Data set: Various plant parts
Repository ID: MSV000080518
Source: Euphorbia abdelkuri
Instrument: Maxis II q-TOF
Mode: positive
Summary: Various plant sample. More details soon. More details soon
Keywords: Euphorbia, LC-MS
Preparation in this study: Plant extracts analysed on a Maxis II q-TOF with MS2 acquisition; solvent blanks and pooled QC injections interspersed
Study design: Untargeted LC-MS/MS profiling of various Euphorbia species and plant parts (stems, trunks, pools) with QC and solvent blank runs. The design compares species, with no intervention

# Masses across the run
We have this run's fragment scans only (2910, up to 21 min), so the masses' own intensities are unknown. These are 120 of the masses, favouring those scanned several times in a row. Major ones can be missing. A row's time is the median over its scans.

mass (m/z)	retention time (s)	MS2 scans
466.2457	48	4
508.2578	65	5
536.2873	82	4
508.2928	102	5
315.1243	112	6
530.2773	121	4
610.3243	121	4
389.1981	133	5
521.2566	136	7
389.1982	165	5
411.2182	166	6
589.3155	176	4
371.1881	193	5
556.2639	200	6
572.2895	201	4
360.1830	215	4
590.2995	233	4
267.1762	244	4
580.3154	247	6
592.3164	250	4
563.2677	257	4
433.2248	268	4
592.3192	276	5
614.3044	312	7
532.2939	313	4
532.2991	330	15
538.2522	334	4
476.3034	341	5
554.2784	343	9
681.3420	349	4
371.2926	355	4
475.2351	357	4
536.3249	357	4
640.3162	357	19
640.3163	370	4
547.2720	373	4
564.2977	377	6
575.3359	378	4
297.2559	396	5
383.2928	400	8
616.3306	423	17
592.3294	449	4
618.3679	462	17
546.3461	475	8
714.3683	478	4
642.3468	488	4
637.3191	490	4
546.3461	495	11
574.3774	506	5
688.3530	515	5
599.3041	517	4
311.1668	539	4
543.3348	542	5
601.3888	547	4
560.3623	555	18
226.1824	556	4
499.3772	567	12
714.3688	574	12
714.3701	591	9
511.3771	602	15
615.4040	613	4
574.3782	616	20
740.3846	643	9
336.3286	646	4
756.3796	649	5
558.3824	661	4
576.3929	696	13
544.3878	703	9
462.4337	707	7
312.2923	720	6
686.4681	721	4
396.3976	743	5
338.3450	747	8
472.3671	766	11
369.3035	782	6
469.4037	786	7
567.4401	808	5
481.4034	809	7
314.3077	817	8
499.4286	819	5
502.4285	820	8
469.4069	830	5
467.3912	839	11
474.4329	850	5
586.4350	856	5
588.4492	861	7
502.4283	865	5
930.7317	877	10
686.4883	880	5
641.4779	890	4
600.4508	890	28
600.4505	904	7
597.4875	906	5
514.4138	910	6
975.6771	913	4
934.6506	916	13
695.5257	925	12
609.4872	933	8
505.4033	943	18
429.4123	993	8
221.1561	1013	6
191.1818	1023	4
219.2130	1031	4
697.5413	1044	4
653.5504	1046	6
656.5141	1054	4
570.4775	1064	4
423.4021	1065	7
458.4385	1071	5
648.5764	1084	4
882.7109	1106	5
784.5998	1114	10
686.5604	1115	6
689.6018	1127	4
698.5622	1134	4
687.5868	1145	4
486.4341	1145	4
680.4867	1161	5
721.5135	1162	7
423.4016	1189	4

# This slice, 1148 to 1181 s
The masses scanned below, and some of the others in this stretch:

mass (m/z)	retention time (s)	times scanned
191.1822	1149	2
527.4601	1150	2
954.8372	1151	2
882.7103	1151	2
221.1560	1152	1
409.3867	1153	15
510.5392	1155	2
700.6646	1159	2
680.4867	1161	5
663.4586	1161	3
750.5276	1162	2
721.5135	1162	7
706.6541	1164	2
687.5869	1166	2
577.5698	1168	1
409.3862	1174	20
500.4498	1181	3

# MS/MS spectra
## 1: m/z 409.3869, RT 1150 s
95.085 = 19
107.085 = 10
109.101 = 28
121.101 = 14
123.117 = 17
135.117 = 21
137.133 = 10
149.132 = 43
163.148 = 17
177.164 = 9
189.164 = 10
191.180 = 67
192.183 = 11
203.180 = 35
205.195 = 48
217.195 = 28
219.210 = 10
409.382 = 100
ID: The ion is best explained as C30H49+.
Peak assignments:
  m/z 409.382 C30H49+ (precursor)
  m/z 219.210 C16H27+
  m/z 217.195 C16H25+
  m/z 205.195 C15H25+
  m/z 203.180 C15H23+
  m/z 191.180 C14H23+
  m/z 189.164 C14H21+
  m/z 177.164 C13H21+
  m/z 163.148 C12H19+
  m/z 149.132 C11H17+
  m/z 137.133 C10H17+
  m/z 135.117 C10H15+
  m/z 123.117 C9H15+
  m/z 121.101 C9H13+
  m/z 109.101 C8H13+
  m/z 107.085 C8H11+
  m/z 95.085 C7H11+

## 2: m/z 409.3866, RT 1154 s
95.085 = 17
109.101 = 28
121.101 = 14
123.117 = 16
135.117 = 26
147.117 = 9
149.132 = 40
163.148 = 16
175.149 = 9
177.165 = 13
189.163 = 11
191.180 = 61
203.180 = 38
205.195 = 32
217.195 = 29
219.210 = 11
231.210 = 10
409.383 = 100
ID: Best ion formula, uncertain: C30H49+. A better scan would help confirm this.
Peak assignments:
  m/z 409.383 C30H49+ (precursor)
  m/z 231.210 C17H27+
  m/z 219.210 C16H27+
  m/z 217.195 C16H25+
  m/z 205.195 C15H25+
  m/z 203.180 C15H23+
  m/z 191.180 C14H23+
  m/z 189.163 C14H21+
  m/z 177.165 C13H21+
  m/z 175.149 C13H19+
  m/z 163.148 C12H19+
  m/z 149.132 C11H17+
  m/z 147.117 C11H15+
  m/z 135.117 C10H15+
  m/z 123.117 C9H15+
  m/z 121.101 C9H13+
  m/z 109.101 C8H13+
  m/z 95.085 C7H11+

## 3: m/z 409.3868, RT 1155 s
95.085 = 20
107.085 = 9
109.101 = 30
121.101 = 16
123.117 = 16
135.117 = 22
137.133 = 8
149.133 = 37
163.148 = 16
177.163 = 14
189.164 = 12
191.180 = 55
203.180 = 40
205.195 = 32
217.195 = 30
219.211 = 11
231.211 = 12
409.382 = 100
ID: Best ion formula, uncertain: C30H49+. A better scan would help confirm this.
Peak assignments:
  m/z 409.382 C30H49+ (precursor)
  m/z 231.211 C17H27+
  m/z 219.211 C16H27+
  m/z 217.195 C16H25+
  m/z 205.195 C15H25+
  m/z 203.180 C15H23+
  m/z 191.180 C14H23+
  m/z 189.164 C14H21+
  m/z 177.163 C13H21+
  m/z 163.148 C12H19+
  m/z 149.133 C11H17+
  m/z 137.133 C10H17+
  m/z 135.117 C10H15+
  m/z 123.117 C9H15+
  m/z 121.101 C9H13+
  m/z 109.101 C8H13+
  m/z 107.085 C8H11+
  m/z 95.085 C7H11+

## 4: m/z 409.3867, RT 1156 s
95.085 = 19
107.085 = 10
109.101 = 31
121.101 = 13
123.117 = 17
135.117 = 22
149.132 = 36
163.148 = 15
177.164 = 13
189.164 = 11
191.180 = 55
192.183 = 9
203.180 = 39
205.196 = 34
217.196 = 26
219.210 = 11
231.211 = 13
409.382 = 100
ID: Best ion formula, uncertain: C30H49+. A better scan would help confirm this.
Peak assignments:
  m/z 409.382 C30H49+ (precursor)
  m/z 231.211 C17H27+
  m/z 219.210 C16H27+
  m/z 217.196 C16H25+
  m/z 205.196 C15H25+
  m/z 203.180 C15H23+
  m/z 191.180 C14H23+
  m/z 189.164 C14H21+
  m/z 177.164 C13H21+
  m/z 163.148 C12H19+
  m/z 149.132 C11H17+
  m/z 135.117 C10H15+
  m/z 123.117 C9H15+
  m/z 121.101 C9H13+
  m/z 109.101 C8H13+
  m/z 107.085 C8H11+
  m/z 95.085 C7H11+

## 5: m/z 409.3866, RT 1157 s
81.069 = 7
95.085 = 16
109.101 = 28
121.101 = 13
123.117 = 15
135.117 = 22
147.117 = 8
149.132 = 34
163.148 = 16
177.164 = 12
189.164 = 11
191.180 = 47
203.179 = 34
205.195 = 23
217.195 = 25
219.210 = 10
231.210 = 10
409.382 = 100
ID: Best ion formula, uncertain: C30H49+. A better scan would help confirm this.
Peak assignments:
  m/z 409.382 C30H49+ (precursor)
  m/z 231.210 C17H27+
  m/z 219.210 C16H27+
  m/z 217.195 C16H25+
  m/z 205.195 C15H25+
  m/z 203.179 C15H23+
  m/z 191.180 C14H23+
  m/z 189.164 C14H21+
  m/z 177.164 C13H21+
  m/z 163.148 C12H19+
  m/z 149.132 C11H17+
  m/z 147.117 C11H15+
  m/z 135.117 C10H15+
  m/z 123.117 C9H15+
  m/z 121.101 C9H13+
  m/z 109.101 C8H13+
  m/z 95.085 C7H11+
  m/z 81.069 C6H9+

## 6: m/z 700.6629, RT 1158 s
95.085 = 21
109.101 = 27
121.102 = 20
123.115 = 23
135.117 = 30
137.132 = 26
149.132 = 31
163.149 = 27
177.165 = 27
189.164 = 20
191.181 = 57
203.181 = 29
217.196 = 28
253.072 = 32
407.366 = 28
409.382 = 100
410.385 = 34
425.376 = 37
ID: By mass alone: 163.149 C12H19+, 135.117 C10H15+, 121.102 C9H13+.

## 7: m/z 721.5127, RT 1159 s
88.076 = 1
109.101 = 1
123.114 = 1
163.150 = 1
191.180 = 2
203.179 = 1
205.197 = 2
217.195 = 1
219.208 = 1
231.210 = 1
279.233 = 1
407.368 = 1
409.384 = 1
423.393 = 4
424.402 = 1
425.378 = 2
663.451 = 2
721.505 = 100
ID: By mass alone: 163.150 C12H19+, 88.076 C4H10NO+.

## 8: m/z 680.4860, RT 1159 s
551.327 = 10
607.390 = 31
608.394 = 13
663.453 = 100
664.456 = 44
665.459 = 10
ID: [M+NH4]+ of C42H63O4P; best candidate, uncertain: Tris(2,4-di-tert-butylphenyl)phosphate, CC(C)(C)c1ccc(OP(=O)(Oc2ccc(C(C)(C)C)cc2C(C)(C)C)Oc2ccc(C(C)(C)C)cc2C(C)(C)C)c(C(C)(C)C)c1.
Structure candidates for C42H63O4P [M+NH4]+, most likely first:
  Tris(2,4-di-tert-butylphenyl)phosphate, CC(C)(C)c1ccc(OP(=O)(Oc2ccc(C(C)(C)C)cc2C(C)(C)C)Oc2ccc(C(C)(C)C)cc2C(C)(C)C)c(C(C)(C)C)c1 (0.67)
  none of these (0.33)
Peak assignments:
  m/z 663.453 C42H64O4P+ (loss of NH3)
  m/z 607.390 C38H56O4P+ (loss of C4H11N)
  m/z 551.327 C34H48O4P+

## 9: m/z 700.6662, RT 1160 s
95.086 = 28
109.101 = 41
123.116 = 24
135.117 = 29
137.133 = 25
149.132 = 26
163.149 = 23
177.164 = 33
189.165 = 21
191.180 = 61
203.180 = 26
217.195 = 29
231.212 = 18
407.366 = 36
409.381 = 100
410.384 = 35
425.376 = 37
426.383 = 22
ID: By mass alone: 163.149 C12H19+, 137.133 C10H17+.

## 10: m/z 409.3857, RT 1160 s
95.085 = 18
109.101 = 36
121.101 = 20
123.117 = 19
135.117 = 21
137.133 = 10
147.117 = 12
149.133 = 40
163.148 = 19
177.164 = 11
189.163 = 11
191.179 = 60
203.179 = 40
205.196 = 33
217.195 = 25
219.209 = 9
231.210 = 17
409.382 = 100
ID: The ion is C30H49+. A better scan would help confirm this.
Peak assignments:
  m/z 409.382 C30H49+ (precursor)
  m/z 231.210 C17H27+
  m/z 219.209 C16H27+
  m/z 217.195 C16H25+
  m/z 205.196 C15H25+
  m/z 203.179 C15H23+
  m/z 191.179 C14H23+
  m/z 189.163 C14H21+
  m/z 177.164 C13H21+
  m/z 163.148 C12H19+
  m/z 149.133 C11H17+
  m/z 147.117 C11H15+
  m/z 137.133 C10H17+
  m/z 135.117 C10H15+
  m/z 123.117 C9H15+
  m/z 121.101 C9H13+
  m/z 109.101 C8H13+
  m/z 95.085 C7H11+

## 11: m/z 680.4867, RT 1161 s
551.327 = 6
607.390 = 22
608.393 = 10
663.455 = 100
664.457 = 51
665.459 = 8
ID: [M+NH4]+ of C42H63O4P; best candidate, uncertain: Tris(2,4-di-tert-butylphenyl)phosphate, CC(C)(C)c1ccc(OP(=O)(Oc2ccc(C(C)(C)C)cc2C(C)(C)C)Oc2ccc(C(C)(C)C)cc2C(C)(C)C)c(C(C)(C)C)c1.
Structure candidates for C42H63O4P [M+NH4]+, most likely first:
  Tris(2,4-di-tert-butylphenyl)phosphate, CC(C)(C)c1ccc(OP(=O)(Oc2ccc(C(C)(C)C)cc2C(C)(C)C)Oc2ccc(C(C)(C)C)cc2C(C)(C)C)c(C(C)(C)C)c1 (0.67)
  none of these (0.33)
Peak assignments:
  m/z 663.455 C42H64O4P+ (loss of NH3)
  m/z 607.390 C38H56O4P+ (loss of C4H11N)
  m/z 551.327 C34H48O4P+

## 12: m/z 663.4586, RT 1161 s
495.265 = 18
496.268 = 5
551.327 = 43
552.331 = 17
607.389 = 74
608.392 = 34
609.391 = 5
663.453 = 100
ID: Elutes with scan 8, and the two masses fit one molecule, C42H63O4P, as [M+NH4]+ there and [M+H]+ here. Level 3: C42H63O4P | [M+H]+ | Tris(2,4-di-tert-butylphenyl)phosphate or isomer | CC(C)(C)c1ccc(OP(=O)(Oc2ccc(C(C)(C)C)cc2C(C)(C)C)Oc2ccc(C(C)(C)C)cc2C(C)(C)C)c(C(C)(C)C)c1.
Peak assignments:
  m/z 663.453 C42H64O4P+ (precursor)
  m/z 607.389 C38H56O4P+ (loss of C4H8)
  m/z 551.327 C34H48O4P+
  m/z 495.265 C30H40O4P+

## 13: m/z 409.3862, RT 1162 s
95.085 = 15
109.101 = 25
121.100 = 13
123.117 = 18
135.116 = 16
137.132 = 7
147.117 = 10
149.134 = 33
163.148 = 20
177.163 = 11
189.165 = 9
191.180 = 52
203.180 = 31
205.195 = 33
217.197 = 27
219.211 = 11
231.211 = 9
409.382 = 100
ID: Best ion formula, uncertain: C30H49+. A better scan would help confirm this.
Peak assignments:
  m/z 409.382 C30H49+ (precursor)
  m/z 231.211 C17H27+
  m/z 219.211 C16H27+
  m/z 217.197 C16H25+
  m/z 205.195 C15H25+
  m/z 203.180 C15H23+
  m/z 191.180 C14H23+
  m/z 189.165 C14H21+
  m/z 177.163 C13H21+
  m/z 163.148 C12H19+
  m/z 149.134 C11H17+
  m/z 147.117 C11H15+
  m/z 137.132 C10H17+
  m/z 135.116 C10H15+
  m/z 123.117 C9H15+
  m/z 121.100 C9H13+
  m/z 109.101 C8H13+
  m/z 95.085 C7H11+

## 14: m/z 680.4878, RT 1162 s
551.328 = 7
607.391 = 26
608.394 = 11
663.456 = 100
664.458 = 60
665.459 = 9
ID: [M+NH4]+ of C42H63O4P; best candidate, uncertain: Tris(2,4-di-tert-butylphenyl)phosphate, CC(C)(C)c1ccc(OP(=O)(Oc2ccc(C(C)(C)C)cc2C(C)(C)C)Oc2ccc(C(C)(C)C)cc2C(C)(C)C)c(C(C)(C)C)c1.
Structure candidates for C42H63O4P [M+NH4]+, most likely first:
  Tris(2,4-di-tert-butylphenyl)phosphate, CC(C)(C)c1ccc(OP(=O)(Oc2ccc(C(C)(C)C)cc2C(C)(C)C)Oc2ccc(C(C)(C)C)cc2C(C)(C)C)c(C(C)(C)C)c1 (0.67)
  none of these (0.33)
Peak assignments:
  m/z 663.456 C42H64O4P+ (loss of NH3)
  m/z 607.391 C38H56O4P+ (loss of C4H11N)
  m/z 551.328 C34H48O4P+

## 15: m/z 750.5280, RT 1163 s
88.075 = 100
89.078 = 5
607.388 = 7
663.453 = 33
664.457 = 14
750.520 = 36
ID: By mass alone: 88.075 C4H10NO+. Tentative formulas, best first: C39H77NO10P+ 0.22.

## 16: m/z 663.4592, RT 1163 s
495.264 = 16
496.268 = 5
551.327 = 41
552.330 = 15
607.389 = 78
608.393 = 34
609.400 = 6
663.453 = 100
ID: Comes out with scan 8, and the two masses fit one molecule, C42H63O4P, as [M+NH4]+ there and [M+H]+ here. C42H63O4P, [M+H]+: Tris(2,4-di-tert-butylphenyl)phosphate or an isomer (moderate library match). CC(C)(C)c1ccc(OP(=O)(Oc2ccc(C(C)(C)C)cc2C(C)(C)C)Oc2ccc(C(C)(C)C)cc2C(C)(C)C)c(C(C)(C)C)c1.
Peak assignments:
  m/z 663.453 C42H64O4P+ (precursor)
  m/z 609.400 C38H58O4P+ (loss of C4H6)
  m/z 607.389 C38H56O4P+ (loss of C4H8)
  m/z 551.327 C34H48O4P+
  m/z 495.264 C30H40O4P+

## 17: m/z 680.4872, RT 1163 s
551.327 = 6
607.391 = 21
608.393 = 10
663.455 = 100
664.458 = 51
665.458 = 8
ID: [M+NH4]+ of C42H63O4P; best candidate, uncertain: Tris(2,4-di-tert-butylphenyl)phosphate, CC(C)(C)c1ccc(OP(=O)(Oc2ccc(C(C)(C)C)cc2C(C)(C)C)Oc2ccc(C(C)(C)C)cc2C(C)(C)C)c(C(C)(C)C)c1.
Structure candidates for C42H63O4P [M+NH4]+, most likely first:
  Tris(2,4-di-tert-butylphenyl)phosphate, CC(C)(C)c1ccc(OP(=O)(Oc2ccc(C(C)(C)C)cc2C(C)(C)C)Oc2ccc(C(C)(C)C)cc2C(C)(C)C)c(C(C)(C)C)c1 (0.67)
  none of these (0.33)
Peak assignments:
  m/z 663.455 C42H64O4P+ (loss of NH3)
  m/z 607.391 C38H56O4P+ (loss of C4H11N)
  m/z 551.327 C34H48O4P+

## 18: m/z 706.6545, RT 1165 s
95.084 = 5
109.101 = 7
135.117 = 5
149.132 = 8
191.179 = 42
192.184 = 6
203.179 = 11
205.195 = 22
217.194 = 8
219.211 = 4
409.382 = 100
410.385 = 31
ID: Best ion formula, uncertain: C48H84NO2+. A better scan would help confirm this.
Structure candidates for C48H80O2 [M+NH4]+, most likely first:
  CCCCCC=CCC=CCCCCCCCC(=O)OC1CCC2(C)C3=C(CCC2C1(C)C)C1(C)CCC(C(C)CCC=C(C)C)C1(C)CC3 (0.13)
  C=C(C)C1CCC2(C)CCC3(C)C(CCC4C5(C)CCC(OC(=O)CC=CCCCCCCCC=CCCCCC)C(C)(C)C5CCC43C)C12 (0.11)
  none of these (0.76)
Peak assignments:
  m/z 409.382 C30H49+
  m/z 219.211 C16H27+
  m/z 217.194 C16H25+
  m/z 205.195 C15H25+
  m/z 203.179 C15H23+
  m/z 191.179 C14H23+
  m/z 149.132 C11H17+
  m/z 135.117 C10H15+
  m/z 109.101 C8H13+
  m/z 95.084 C7H11+

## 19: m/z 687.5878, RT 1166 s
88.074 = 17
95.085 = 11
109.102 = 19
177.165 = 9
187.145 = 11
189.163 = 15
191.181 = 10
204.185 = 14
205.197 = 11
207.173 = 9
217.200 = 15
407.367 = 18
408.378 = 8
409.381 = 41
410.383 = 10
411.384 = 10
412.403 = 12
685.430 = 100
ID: Best ion formula, uncertain: C44H79O5+. A better scan would help confirm this.

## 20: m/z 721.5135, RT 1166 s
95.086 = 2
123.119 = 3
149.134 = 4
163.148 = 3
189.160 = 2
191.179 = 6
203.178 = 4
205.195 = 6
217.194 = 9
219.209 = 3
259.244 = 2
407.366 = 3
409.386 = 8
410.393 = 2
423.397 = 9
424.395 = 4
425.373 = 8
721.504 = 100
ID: By mass alone: 149.134 C11H17+, 95.086 C7H11+.

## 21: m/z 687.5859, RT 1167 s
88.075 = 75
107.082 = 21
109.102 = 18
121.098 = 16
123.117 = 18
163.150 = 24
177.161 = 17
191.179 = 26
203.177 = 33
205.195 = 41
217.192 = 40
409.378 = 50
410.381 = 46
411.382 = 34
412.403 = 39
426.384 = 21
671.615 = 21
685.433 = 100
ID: Best ion formula, uncertain: C44H79O5+. A better scan would help confirm this.

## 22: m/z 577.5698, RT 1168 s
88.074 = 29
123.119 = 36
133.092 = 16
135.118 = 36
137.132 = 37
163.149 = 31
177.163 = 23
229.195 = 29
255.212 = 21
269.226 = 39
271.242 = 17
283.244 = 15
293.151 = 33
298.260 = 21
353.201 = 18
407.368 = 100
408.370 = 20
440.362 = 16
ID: By mass alone: 163.149 C12H19+, 135.118 C10H15+, 88.074 C4H10NO+.

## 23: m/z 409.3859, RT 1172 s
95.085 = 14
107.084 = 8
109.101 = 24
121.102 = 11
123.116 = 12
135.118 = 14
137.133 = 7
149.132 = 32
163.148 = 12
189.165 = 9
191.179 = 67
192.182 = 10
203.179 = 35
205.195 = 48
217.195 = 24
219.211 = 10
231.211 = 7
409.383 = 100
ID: Best ion formula, uncertain: C30H49+. This ion alone may not settle the call.
Peak assignments:
  m/z 409.383 C30H49+ (precursor)
  m/z 231.211 C17H27+
  m/z 219.211 C16H27+
  m/z 217.195 C16H25+
  m/z 205.195 C15H25+
  m/z 203.179 C15H23+
  m/z 191.179 C14H23+
  m/z 189.165 C14H21+
  m/z 163.148 C12H19+
  m/z 149.132 C11H17+
  m/z 137.133 C10H17+
  m/z 135.118 C10H15+
  m/z 123.116 C9H15+
  m/z 121.102 C9H13+
  m/z 109.101 C8H13+
  m/z 107.084 C8H11+
  m/z 95.085 C7H11+

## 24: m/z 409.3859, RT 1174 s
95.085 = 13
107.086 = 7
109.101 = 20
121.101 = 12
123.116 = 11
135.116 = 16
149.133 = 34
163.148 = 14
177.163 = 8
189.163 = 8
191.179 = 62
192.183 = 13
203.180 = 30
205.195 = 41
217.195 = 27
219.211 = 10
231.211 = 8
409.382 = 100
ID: Best ion formula, uncertain: C30H49+. This ion alone may not settle the call.
Peak assignments:
  m/z 409.382 C30H49+ (precursor)
  m/z 231.211 C17H27+
  m/z 219.211 C16H27+
  m/z 217.195 C16H25+
  m/z 205.195 C15H25+
  m/z 203.180 C15H23+
  m/z 191.179 C14H23+
  m/z 189.163 C14H21+
  m/z 177.163 C13H21+
  m/z 163.148 C12H19+
  m/z 149.133 C11H17+
  m/z 135.116 C10H15+
  m/z 123.116 C9H15+
  m/z 121.101 C9H13+
  m/z 109.101 C8H13+
  m/z 107.086 C8H11+
  m/z 95.085 C7H11+

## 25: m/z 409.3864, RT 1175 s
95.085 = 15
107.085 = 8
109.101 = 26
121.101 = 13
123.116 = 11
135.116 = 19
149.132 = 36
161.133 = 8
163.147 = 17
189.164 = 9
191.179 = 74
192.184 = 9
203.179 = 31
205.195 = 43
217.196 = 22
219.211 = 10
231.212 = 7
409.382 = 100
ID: Best ion formula, uncertain: C30H49+. This ion alone may not settle the call.
Peak assignments:
  m/z 409.382 C30H49+ (precursor)
  m/z 231.212 C17H27+
  m/z 219.211 C16H27+
  m/z 217.196 C16H25+
  m/z 205.195 C15H25+
  m/z 203.179 C15H23+
  m/z 191.179 C14H23+
  m/z 189.164 C14H21+
  m/z 163.147 C12H19+
  m/z 161.133 C12H17+
  m/z 149.132 C11H17+
  m/z 135.116 C10H15+
  m/z 123.116 C9H15+
  m/z 121.101 C9H13+
  m/z 109.101 C8H13+
  m/z 107.085 C8H11+
  m/z 95.085 C7H11+

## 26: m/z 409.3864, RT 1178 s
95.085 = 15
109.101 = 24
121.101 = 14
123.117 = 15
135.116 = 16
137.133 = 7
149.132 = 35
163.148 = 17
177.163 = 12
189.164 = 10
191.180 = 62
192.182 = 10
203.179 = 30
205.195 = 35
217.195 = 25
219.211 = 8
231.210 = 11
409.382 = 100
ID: Formula only (level 4): ion C30H49+; adduct uncertain.
Peak assignments:
  m/z 409.382 C30H49+ (precursor)
  m/z 231.210 C17H27+
  m/z 219.211 C16H27+
  m/z 217.195 C16H25+
  m/z 205.195 C15H25+
  m/z 203.179 C15H23+
  m/z 191.180 C14H23+
  m/z 189.164 C14H21+
  m/z 177.163 C13H21+
  m/z 163.148 C12H19+
  m/z 149.132 C11H17+
  m/z 137.133 C10H17+
  m/z 135.116 C10H15+
  m/z 123.117 C9H15+
  m/z 121.101 C9H13+
  m/z 109.101 C8H13+
  m/z 95.085 C7H11+

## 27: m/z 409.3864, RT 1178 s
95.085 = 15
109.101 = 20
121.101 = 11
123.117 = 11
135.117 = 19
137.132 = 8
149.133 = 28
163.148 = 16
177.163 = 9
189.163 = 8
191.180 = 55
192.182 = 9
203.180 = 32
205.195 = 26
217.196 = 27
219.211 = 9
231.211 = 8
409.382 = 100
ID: The ion is best explained as C30H49+.
Peak assignments:
  m/z 409.382 C30H49+ (precursor)
  m/z 231.211 C17H27+
  m/z 219.211 C16H27+
  m/z 217.196 C16H25+
  m/z 205.195 C15H25+
  m/z 203.180 C15H23+
  m/z 191.180 C14H23+
  m/z 189.163 C14H21+
  m/z 177.163 C13H21+
  m/z 163.148 C12H19+
  m/z 149.133 C11H17+
  m/z 137.132 C10H17+
  m/z 135.117 C10H15+
  m/z 123.117 C9H15+
  m/z 121.101 C9H13+
  m/z 109.101 C8H13+
  m/z 95.085 C7H11+

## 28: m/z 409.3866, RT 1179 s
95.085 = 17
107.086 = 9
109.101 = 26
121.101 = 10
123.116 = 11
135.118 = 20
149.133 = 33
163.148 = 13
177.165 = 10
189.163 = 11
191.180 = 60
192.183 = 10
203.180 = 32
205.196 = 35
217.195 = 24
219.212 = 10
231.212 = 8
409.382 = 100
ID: The ion is best explained as C30H49+.
Peak assignments:
  m/z 409.382 C30H49+ (precursor)
  m/z 231.212 C17H27+
  m/z 219.212 C16H27+
  m/z 217.195 C16H25+
  m/z 205.196 C15H25+
  m/z 203.180 C15H23+
  m/z 191.180 C14H23+
  m/z 189.163 C14H21+
  m/z 177.165 C13H21+
  m/z 163.148 C12H19+
  m/z 149.133 C11H17+
  m/z 135.118 C10H15+
  m/z 123.116 C9H15+
  m/z 121.101 C9H13+
  m/z 109.101 C8H13+
  m/z 107.086 C8H11+
  m/z 95.085 C7H11+

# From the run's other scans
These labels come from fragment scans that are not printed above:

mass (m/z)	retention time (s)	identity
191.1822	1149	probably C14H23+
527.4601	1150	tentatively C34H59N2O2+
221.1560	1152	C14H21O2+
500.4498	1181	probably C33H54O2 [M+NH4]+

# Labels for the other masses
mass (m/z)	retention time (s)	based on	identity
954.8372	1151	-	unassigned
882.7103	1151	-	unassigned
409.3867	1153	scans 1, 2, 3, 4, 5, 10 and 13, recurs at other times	C30H49+ (perhaps background, or a peak's tail)
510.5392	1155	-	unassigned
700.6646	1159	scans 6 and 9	unassigned
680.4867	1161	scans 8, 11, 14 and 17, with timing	probably [M+NH4]+ of the molecule that gives 663.4586 (tentatively Tris(2,4-di-tert-butylphenyl)phosphate or an isomer), usually a lab contaminant
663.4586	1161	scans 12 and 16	tentatively Tris(2,4-di-tert-butylphenyl)phosphate or an isomer, C42H63O4P [M+H]+, usually a lab contaminant
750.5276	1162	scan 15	unassigned
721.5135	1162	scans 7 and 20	unassigned
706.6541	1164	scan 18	tentatively C48H84NO2+
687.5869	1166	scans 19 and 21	tentatively C44H79O5+
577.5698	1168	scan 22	unassigned
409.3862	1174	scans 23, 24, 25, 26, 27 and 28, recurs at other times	tentatively C30H49+ (perhaps background, or a peak's tail)

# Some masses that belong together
- At 1161 s, 2 masses probably come from one molecule, tentatively Tris(2,4-di-tert-butylphenyl)phosphate or an isomer (C42H63O4P), usually a lab contaminant: 663.4586 [M+H]+ and 680.4867 [M+NH4]+.